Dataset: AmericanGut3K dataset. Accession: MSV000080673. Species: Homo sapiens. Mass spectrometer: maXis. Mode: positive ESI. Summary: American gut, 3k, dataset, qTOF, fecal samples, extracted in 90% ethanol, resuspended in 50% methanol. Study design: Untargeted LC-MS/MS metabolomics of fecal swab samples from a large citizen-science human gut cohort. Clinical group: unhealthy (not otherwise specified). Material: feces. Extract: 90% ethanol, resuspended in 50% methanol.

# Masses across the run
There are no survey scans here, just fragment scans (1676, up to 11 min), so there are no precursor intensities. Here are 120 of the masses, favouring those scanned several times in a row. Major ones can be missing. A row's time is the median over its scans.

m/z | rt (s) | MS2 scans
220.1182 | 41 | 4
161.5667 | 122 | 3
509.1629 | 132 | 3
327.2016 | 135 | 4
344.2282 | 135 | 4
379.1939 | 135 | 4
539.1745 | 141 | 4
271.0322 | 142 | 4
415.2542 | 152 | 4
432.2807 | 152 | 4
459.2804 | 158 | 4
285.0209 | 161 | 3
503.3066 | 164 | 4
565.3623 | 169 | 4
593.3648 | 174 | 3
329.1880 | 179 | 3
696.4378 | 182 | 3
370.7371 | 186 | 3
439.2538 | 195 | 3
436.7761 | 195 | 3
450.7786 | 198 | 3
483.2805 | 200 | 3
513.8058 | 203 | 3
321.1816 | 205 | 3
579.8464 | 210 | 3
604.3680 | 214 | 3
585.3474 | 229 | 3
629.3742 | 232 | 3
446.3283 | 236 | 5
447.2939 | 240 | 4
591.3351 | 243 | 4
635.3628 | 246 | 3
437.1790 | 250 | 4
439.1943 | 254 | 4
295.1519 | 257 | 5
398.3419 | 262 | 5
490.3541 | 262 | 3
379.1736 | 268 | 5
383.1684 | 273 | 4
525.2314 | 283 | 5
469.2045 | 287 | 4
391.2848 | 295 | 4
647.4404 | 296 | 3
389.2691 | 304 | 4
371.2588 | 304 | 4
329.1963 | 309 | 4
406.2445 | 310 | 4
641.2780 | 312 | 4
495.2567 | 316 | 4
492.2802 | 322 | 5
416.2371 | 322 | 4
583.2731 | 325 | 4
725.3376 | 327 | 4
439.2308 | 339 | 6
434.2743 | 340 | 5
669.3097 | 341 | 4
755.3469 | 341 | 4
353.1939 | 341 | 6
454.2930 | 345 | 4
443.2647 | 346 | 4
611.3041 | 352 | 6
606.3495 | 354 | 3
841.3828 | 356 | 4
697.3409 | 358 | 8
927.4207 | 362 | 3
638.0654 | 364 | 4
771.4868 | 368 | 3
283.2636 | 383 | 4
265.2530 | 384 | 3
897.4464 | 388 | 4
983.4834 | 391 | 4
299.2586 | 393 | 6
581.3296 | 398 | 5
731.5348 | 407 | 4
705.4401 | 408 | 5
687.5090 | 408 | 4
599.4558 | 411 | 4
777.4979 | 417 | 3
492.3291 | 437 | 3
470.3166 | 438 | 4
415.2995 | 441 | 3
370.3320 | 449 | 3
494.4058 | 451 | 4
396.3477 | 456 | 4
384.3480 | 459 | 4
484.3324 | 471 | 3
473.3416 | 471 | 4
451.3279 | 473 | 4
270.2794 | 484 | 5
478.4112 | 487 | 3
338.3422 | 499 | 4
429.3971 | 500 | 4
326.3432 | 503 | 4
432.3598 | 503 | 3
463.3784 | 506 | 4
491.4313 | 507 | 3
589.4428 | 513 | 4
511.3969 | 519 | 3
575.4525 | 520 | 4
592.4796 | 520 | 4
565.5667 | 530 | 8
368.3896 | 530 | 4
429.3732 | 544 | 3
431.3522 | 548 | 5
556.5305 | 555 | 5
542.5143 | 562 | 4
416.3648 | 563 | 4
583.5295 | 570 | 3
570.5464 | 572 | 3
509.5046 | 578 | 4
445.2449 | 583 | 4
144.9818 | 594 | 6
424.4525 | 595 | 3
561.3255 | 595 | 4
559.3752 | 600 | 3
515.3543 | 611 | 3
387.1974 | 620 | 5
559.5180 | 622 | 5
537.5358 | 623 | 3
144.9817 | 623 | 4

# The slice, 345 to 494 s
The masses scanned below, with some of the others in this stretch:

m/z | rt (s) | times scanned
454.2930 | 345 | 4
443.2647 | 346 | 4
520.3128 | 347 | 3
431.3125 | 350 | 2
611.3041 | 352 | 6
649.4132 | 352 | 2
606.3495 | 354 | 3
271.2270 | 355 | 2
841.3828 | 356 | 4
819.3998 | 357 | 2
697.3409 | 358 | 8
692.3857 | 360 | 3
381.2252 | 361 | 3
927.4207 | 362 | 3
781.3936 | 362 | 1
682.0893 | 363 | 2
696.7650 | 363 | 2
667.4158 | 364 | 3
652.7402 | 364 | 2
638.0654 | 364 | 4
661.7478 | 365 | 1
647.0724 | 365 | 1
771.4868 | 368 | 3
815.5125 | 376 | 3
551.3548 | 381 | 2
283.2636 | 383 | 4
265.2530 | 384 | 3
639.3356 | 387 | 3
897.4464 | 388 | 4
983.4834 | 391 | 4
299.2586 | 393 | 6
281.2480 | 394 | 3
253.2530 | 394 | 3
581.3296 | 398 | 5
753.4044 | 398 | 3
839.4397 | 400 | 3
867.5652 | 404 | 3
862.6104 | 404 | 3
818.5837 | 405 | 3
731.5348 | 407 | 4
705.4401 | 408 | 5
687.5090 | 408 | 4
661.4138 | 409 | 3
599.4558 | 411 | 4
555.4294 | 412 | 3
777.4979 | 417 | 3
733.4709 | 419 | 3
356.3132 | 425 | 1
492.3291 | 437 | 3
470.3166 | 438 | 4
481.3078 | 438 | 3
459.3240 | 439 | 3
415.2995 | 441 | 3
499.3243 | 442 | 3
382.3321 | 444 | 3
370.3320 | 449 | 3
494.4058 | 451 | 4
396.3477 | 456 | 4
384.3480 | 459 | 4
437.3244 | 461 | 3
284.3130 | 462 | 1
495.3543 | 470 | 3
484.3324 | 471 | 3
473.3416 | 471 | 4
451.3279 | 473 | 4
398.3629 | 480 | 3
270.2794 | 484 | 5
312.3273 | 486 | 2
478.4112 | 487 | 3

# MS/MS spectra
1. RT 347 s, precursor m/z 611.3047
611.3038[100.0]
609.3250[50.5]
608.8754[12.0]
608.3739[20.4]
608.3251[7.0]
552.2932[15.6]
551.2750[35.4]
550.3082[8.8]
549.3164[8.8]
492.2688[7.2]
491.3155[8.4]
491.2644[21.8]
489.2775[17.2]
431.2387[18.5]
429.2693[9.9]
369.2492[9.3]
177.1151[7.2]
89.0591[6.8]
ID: Tentative composition C29H48NaO12+. This scan alone may not settle the call.

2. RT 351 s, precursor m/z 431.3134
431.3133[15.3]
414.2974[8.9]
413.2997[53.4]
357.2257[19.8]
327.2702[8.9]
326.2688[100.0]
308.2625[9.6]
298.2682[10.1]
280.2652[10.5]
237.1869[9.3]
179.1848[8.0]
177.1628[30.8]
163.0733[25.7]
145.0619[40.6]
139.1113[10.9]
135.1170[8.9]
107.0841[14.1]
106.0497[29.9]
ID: Tentative composition C22H43N2O6+. This scan alone may not settle the call.
Assigned peaks: 106.0497: C3H8NO3+; 135.1170: C10H15+; 139.1113: C9H15O+; 326.2688: C19H36NO3+; 413.2997: C22H41N2O5+ (loss of H2O); 431.3133: C22H43N2O6+ (precursor)

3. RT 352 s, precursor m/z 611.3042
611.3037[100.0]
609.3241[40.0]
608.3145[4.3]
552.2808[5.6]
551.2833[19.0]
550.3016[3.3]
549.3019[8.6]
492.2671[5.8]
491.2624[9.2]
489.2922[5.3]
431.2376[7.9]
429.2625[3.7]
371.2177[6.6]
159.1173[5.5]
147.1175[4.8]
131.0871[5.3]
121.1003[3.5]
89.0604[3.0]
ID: Tentative composition C29H48NaO12+. This scan alone may not settle the call.

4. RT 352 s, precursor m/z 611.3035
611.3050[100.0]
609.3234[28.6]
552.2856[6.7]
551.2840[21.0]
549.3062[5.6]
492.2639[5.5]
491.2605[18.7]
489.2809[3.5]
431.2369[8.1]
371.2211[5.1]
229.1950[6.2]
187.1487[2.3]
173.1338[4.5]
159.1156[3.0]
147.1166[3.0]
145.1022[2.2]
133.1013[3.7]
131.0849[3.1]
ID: Tentative composition C29H48NaO12+. This scan alone may not settle the call.

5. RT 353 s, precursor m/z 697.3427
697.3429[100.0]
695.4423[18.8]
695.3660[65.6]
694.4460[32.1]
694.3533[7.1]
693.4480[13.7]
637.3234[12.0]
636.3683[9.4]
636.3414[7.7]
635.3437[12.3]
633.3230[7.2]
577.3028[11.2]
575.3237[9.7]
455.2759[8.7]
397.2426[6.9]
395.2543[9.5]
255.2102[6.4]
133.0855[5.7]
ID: Tentative composition C33H54NaO14+. This scan alone may not settle the call.

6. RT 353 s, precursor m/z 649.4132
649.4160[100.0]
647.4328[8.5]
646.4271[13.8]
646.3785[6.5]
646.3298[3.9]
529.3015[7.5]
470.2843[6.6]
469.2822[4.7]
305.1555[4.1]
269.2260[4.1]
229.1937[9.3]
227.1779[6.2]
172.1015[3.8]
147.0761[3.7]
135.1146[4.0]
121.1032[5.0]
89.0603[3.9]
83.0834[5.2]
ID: Small ions: 147.0761 C5H11N2O3+, 89.0603 C4H9O2+.

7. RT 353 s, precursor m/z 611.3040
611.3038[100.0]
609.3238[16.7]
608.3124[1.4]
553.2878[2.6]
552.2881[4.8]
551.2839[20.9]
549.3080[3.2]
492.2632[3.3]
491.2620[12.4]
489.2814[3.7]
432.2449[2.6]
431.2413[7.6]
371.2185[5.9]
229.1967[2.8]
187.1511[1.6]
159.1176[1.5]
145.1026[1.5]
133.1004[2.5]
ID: Tentative composition C29H48NaO12+. This scan alone may not settle the call.
Assigned peaks: 159.1176: C12H15+; 371.2185: C21H32NaO4+; 431.2413: C23H36NaO6+; 489.2814: C26H42NaO7+; 491.2620: C25H40NaO8+; 551.2839: C27H44NaO10+ (loss of C2H4O2); 611.3038: C29H48NaO12+ (precursor)

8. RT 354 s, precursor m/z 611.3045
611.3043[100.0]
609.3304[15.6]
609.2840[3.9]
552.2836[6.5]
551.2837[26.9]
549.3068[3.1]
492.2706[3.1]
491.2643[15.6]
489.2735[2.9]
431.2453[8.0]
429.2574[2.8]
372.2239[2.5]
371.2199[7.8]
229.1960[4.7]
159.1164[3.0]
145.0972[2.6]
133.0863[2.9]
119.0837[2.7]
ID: Tentative composition C29H48NaO12+. This scan alone may not settle the call.
Assigned peaks: 159.1164: C12H15+; 229.1960: C17H25+; 371.2199: C21H32NaO4+; 491.2643: C27H39O8+; 551.2837: C27H44NaO10+ (loss of C2H4O2); 611.3043: C29H48NaO12+ (precursor)

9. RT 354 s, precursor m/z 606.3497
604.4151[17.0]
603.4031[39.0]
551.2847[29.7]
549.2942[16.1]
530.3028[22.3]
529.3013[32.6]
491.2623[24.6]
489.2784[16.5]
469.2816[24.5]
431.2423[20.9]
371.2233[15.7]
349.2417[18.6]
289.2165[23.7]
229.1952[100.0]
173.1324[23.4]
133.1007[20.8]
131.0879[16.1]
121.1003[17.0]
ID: Tentative composition C29H52NO12+. This scan alone may not settle the call.
Assigned peaks: 121.1003: C9H13+; 173.1324: C13H17+; 229.1952: C17H25+; 289.2165: C19H29O2+; 469.2816: C28H39NO5+•; 491.2623: C27H39O8+; 529.3013: C27H45O10+ (loss of C2H7NO2)

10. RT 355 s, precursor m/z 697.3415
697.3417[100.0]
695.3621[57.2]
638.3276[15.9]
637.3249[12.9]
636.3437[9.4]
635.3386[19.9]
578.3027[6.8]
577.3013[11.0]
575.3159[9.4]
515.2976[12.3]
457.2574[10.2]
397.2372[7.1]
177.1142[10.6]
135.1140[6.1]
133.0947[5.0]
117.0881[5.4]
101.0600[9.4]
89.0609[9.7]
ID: Tentative composition C33H54NaO14+. This scan alone may not settle the call.

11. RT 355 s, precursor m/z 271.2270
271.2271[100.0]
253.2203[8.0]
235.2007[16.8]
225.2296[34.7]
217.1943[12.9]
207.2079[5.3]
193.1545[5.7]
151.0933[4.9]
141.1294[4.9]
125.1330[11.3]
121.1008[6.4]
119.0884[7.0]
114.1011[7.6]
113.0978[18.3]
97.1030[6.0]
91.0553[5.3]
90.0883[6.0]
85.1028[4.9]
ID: Likely formula C16H30O3 ([M+H]+, ion C16H31O3+).

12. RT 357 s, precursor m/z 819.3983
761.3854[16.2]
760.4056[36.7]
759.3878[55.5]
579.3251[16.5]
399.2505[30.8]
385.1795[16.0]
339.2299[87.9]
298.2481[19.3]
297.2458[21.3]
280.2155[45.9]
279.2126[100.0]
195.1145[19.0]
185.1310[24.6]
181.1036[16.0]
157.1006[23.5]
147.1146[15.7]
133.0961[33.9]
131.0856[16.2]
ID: Tentative composition C39H63O18+. This scan alone may not settle the call.

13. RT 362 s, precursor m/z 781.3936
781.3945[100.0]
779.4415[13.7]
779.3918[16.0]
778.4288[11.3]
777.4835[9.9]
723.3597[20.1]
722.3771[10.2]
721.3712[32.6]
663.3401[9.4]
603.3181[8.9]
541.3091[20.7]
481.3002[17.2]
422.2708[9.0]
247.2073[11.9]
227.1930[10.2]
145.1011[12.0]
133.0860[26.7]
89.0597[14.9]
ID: Mass differences fit C2H4O2 to 721.3712. Small ions: 145.1011 C11H13+, 89.0597 C4H9O2+.

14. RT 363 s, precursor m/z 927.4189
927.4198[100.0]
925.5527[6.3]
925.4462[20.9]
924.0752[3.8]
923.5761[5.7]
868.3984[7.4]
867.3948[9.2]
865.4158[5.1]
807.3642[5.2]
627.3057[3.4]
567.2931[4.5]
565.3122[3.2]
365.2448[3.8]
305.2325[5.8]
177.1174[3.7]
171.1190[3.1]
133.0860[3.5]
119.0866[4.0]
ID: Mass differences fit C2H4O2 to 867.3948.

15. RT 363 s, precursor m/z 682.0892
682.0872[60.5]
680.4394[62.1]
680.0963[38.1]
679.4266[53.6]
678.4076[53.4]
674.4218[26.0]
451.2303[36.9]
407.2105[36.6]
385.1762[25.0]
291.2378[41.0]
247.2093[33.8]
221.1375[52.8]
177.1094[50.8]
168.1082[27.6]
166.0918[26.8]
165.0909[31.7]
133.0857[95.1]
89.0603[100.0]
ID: Small ions: 89.0603 C4H9O2+.

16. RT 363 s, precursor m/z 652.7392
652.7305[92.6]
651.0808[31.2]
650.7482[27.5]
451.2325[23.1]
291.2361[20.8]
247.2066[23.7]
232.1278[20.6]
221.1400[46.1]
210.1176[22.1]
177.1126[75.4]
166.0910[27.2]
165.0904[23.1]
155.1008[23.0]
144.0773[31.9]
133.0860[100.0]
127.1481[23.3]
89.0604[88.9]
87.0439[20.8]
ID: Small ions: 127.1481 C9H19+, 87.0439 C4H7O2+.

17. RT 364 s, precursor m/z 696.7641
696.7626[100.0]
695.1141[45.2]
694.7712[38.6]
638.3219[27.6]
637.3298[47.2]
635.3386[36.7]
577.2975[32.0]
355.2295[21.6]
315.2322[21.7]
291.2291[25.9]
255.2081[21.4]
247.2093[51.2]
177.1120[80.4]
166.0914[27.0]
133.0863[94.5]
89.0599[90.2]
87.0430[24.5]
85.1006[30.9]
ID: Small ions: 89.0599 C4H9O2+, 85.1006 C6H13+.

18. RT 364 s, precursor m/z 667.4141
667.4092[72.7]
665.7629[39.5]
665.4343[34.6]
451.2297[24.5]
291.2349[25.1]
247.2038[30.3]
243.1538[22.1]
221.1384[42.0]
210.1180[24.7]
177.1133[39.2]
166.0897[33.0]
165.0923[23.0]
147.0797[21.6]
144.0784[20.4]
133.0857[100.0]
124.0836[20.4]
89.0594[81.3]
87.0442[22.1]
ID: Small ions: 89.0594 C4H9O2+, 87.0442 C4H7O2+.

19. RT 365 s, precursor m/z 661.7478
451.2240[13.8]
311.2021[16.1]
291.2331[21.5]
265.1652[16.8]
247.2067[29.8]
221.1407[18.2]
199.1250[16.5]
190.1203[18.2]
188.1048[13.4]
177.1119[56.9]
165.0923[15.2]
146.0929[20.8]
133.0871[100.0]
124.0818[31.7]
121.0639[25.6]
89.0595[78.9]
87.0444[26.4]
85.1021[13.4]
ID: Small ions: 89.0595 C4H9O2+, 87.0444 C4H7O2+.

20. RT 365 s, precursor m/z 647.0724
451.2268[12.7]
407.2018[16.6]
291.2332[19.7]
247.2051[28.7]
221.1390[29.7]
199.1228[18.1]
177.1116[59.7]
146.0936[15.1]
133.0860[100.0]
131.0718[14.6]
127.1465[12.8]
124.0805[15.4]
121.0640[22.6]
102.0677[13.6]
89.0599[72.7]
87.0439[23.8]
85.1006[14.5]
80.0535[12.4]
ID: Small ions: 89.0599 C4H9O2+, 87.0439 C4H7O2+, 85.1006 C6H13+.

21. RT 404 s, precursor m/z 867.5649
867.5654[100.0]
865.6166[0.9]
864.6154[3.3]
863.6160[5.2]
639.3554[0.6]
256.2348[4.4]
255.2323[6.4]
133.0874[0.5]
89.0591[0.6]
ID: Tentative composition C42H84NaO16+. This ion alone may not settle the call.

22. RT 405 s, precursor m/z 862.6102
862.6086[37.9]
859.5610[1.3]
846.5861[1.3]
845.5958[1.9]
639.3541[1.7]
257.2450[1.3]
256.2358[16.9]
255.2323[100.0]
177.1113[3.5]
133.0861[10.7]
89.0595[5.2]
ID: [M+NH4]+ of C42H84O16; probably CCCCCCCCCCCCCC(=O)OCCOCCOCCOCCOCCOCCOCCOCCOCCOCCOCCOCCOCCOCCO or a near isomer. Likely class: Fatty Acyls.
Assigned peaks: 89.0595: C4H9O2+; 255.2323: C16H31O2+; 862.6086: C42H88NO16+ (precursor)

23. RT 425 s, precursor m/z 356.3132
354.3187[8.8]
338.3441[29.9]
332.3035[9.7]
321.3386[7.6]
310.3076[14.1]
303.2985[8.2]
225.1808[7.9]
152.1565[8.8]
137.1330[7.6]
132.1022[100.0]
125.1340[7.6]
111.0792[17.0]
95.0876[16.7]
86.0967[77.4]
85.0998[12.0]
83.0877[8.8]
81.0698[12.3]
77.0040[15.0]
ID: Mass differences fit CH2O2 to 310.3076. Small ions: 137.1330 C10H17+, 132.1022 C6H14NO2+, 86.0967 C5H12N+, 81.0698 C6H9+.

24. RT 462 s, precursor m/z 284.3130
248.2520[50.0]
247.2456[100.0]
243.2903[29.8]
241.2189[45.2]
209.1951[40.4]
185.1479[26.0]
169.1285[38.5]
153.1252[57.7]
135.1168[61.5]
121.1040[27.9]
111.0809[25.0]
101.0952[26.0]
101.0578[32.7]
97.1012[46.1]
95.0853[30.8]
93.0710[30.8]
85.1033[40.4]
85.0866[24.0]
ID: Unassigned.

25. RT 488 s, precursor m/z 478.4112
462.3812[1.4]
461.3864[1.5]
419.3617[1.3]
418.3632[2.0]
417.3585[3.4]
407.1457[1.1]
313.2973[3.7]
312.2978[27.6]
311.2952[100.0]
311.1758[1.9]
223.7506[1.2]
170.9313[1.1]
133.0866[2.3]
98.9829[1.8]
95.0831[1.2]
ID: Ion formula C26H56NO6+; adduct and structure open. Much of the strong signal is not assigned to this ion.

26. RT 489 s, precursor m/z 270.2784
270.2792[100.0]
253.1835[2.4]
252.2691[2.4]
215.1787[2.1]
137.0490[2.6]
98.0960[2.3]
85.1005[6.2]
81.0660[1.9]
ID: Ion formula C17H36NO+; adduct and structure open. This scan alone may not settle the call.
Assigned peaks: 85.1005: C6H13+; 98.0960: C6H12N+; 252.2691: C17H34N+ (loss of H2O); 270.2792: C17H36NO+ (precursor)

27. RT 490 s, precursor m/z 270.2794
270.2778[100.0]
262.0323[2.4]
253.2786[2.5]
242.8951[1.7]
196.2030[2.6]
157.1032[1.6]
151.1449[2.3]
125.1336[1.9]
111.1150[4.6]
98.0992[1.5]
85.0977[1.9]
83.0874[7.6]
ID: Ion formula C17H36NO+; adduct and structure open.

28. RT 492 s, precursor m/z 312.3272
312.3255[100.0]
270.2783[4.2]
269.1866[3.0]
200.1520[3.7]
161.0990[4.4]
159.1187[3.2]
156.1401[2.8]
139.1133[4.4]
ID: Ion formula C20H42NO+; adduct and structure open. This scan alone may not settle the call.

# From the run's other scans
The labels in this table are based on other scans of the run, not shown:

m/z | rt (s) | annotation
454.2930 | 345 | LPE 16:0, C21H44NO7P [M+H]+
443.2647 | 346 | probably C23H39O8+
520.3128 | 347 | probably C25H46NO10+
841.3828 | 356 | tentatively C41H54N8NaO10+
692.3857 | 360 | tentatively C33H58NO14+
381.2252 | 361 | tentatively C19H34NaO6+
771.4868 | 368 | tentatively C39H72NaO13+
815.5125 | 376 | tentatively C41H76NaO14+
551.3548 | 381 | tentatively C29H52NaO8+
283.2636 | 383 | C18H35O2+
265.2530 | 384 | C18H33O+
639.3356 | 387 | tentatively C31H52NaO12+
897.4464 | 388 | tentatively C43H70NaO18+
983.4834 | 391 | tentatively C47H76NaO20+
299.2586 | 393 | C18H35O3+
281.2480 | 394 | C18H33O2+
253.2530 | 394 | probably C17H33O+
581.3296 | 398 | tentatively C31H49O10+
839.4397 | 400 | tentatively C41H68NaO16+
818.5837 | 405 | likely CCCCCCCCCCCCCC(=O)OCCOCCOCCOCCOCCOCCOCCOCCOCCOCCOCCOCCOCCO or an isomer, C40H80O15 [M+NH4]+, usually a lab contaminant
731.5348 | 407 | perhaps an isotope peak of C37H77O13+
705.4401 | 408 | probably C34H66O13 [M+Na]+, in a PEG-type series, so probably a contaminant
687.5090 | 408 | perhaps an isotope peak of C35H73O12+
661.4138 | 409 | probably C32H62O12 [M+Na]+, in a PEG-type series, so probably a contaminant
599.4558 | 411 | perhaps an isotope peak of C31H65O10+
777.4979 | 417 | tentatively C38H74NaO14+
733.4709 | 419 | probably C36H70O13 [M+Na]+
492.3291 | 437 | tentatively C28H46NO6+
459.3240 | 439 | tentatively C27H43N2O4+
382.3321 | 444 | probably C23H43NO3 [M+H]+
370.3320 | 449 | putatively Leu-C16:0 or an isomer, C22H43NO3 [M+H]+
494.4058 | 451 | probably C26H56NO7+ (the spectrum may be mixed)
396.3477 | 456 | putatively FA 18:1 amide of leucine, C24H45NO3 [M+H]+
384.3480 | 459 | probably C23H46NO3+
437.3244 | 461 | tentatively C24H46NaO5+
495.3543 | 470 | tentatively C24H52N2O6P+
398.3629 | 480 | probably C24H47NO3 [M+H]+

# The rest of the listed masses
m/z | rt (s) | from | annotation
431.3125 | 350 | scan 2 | tentatively C22H43N2O6+
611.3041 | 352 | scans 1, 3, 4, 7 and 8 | tentatively C29H48NaO12+
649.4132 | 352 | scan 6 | no label
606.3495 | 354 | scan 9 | tentatively C29H52NO12+
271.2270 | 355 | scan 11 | probably C16H30O3 [M+H]+
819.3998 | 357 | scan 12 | tentatively C39H63O18+
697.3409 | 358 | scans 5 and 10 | tentatively C33H54NaO14+
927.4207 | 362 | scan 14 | no label
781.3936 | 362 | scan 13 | no label
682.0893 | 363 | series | likely an ethoxylated polymer, in a series with steps of C2H4O
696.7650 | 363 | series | likely an ethoxylated polymer, in a series with steps of C2H4O
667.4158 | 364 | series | likely an ethoxylated polymer, in a series with steps of C2H4O
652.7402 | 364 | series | likely an ethoxylated polymer, in a series with steps of C2H4O
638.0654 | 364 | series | likely an ethoxylated polymer, in a series with steps of C2H4O
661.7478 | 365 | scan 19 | no label
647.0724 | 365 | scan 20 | no label
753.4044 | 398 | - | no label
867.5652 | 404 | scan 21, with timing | probably [M+Na]+ of the molecule that gives 862.6104 (C42H84O16), usually a lab contaminant
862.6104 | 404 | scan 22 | likely CCCCCCCCCCCCCC(=O)OCCOCCOCCOCCOCCOCCOCCOCCOCCOCCOCCOCCOCCOCCO or an isomer, C42H84O16 [M+NH4]+, usually a lab contaminant
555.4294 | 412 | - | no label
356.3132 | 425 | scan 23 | no label
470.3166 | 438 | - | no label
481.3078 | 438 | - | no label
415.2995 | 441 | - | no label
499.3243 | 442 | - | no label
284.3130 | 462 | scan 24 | no label
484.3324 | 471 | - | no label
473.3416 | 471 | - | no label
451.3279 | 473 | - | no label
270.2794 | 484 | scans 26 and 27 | probably C17H36NO+
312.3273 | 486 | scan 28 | probably C20H42NO+
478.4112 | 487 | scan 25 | probably C26H56NO6+ (the spectrum may be mixed)

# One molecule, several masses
- At 404 s, 2 masses probably come from one molecule, likely CCCCCCCCCCCCCC(=O)OCCOCCOCCOCCOCCOCCOCCOCCOCCOCCOCCOCCOCCOCCO or an isomer (C42H84O16), usually a lab contaminant: 862.6104 [M+NH4]+ and 867.5652 [M+Na]+.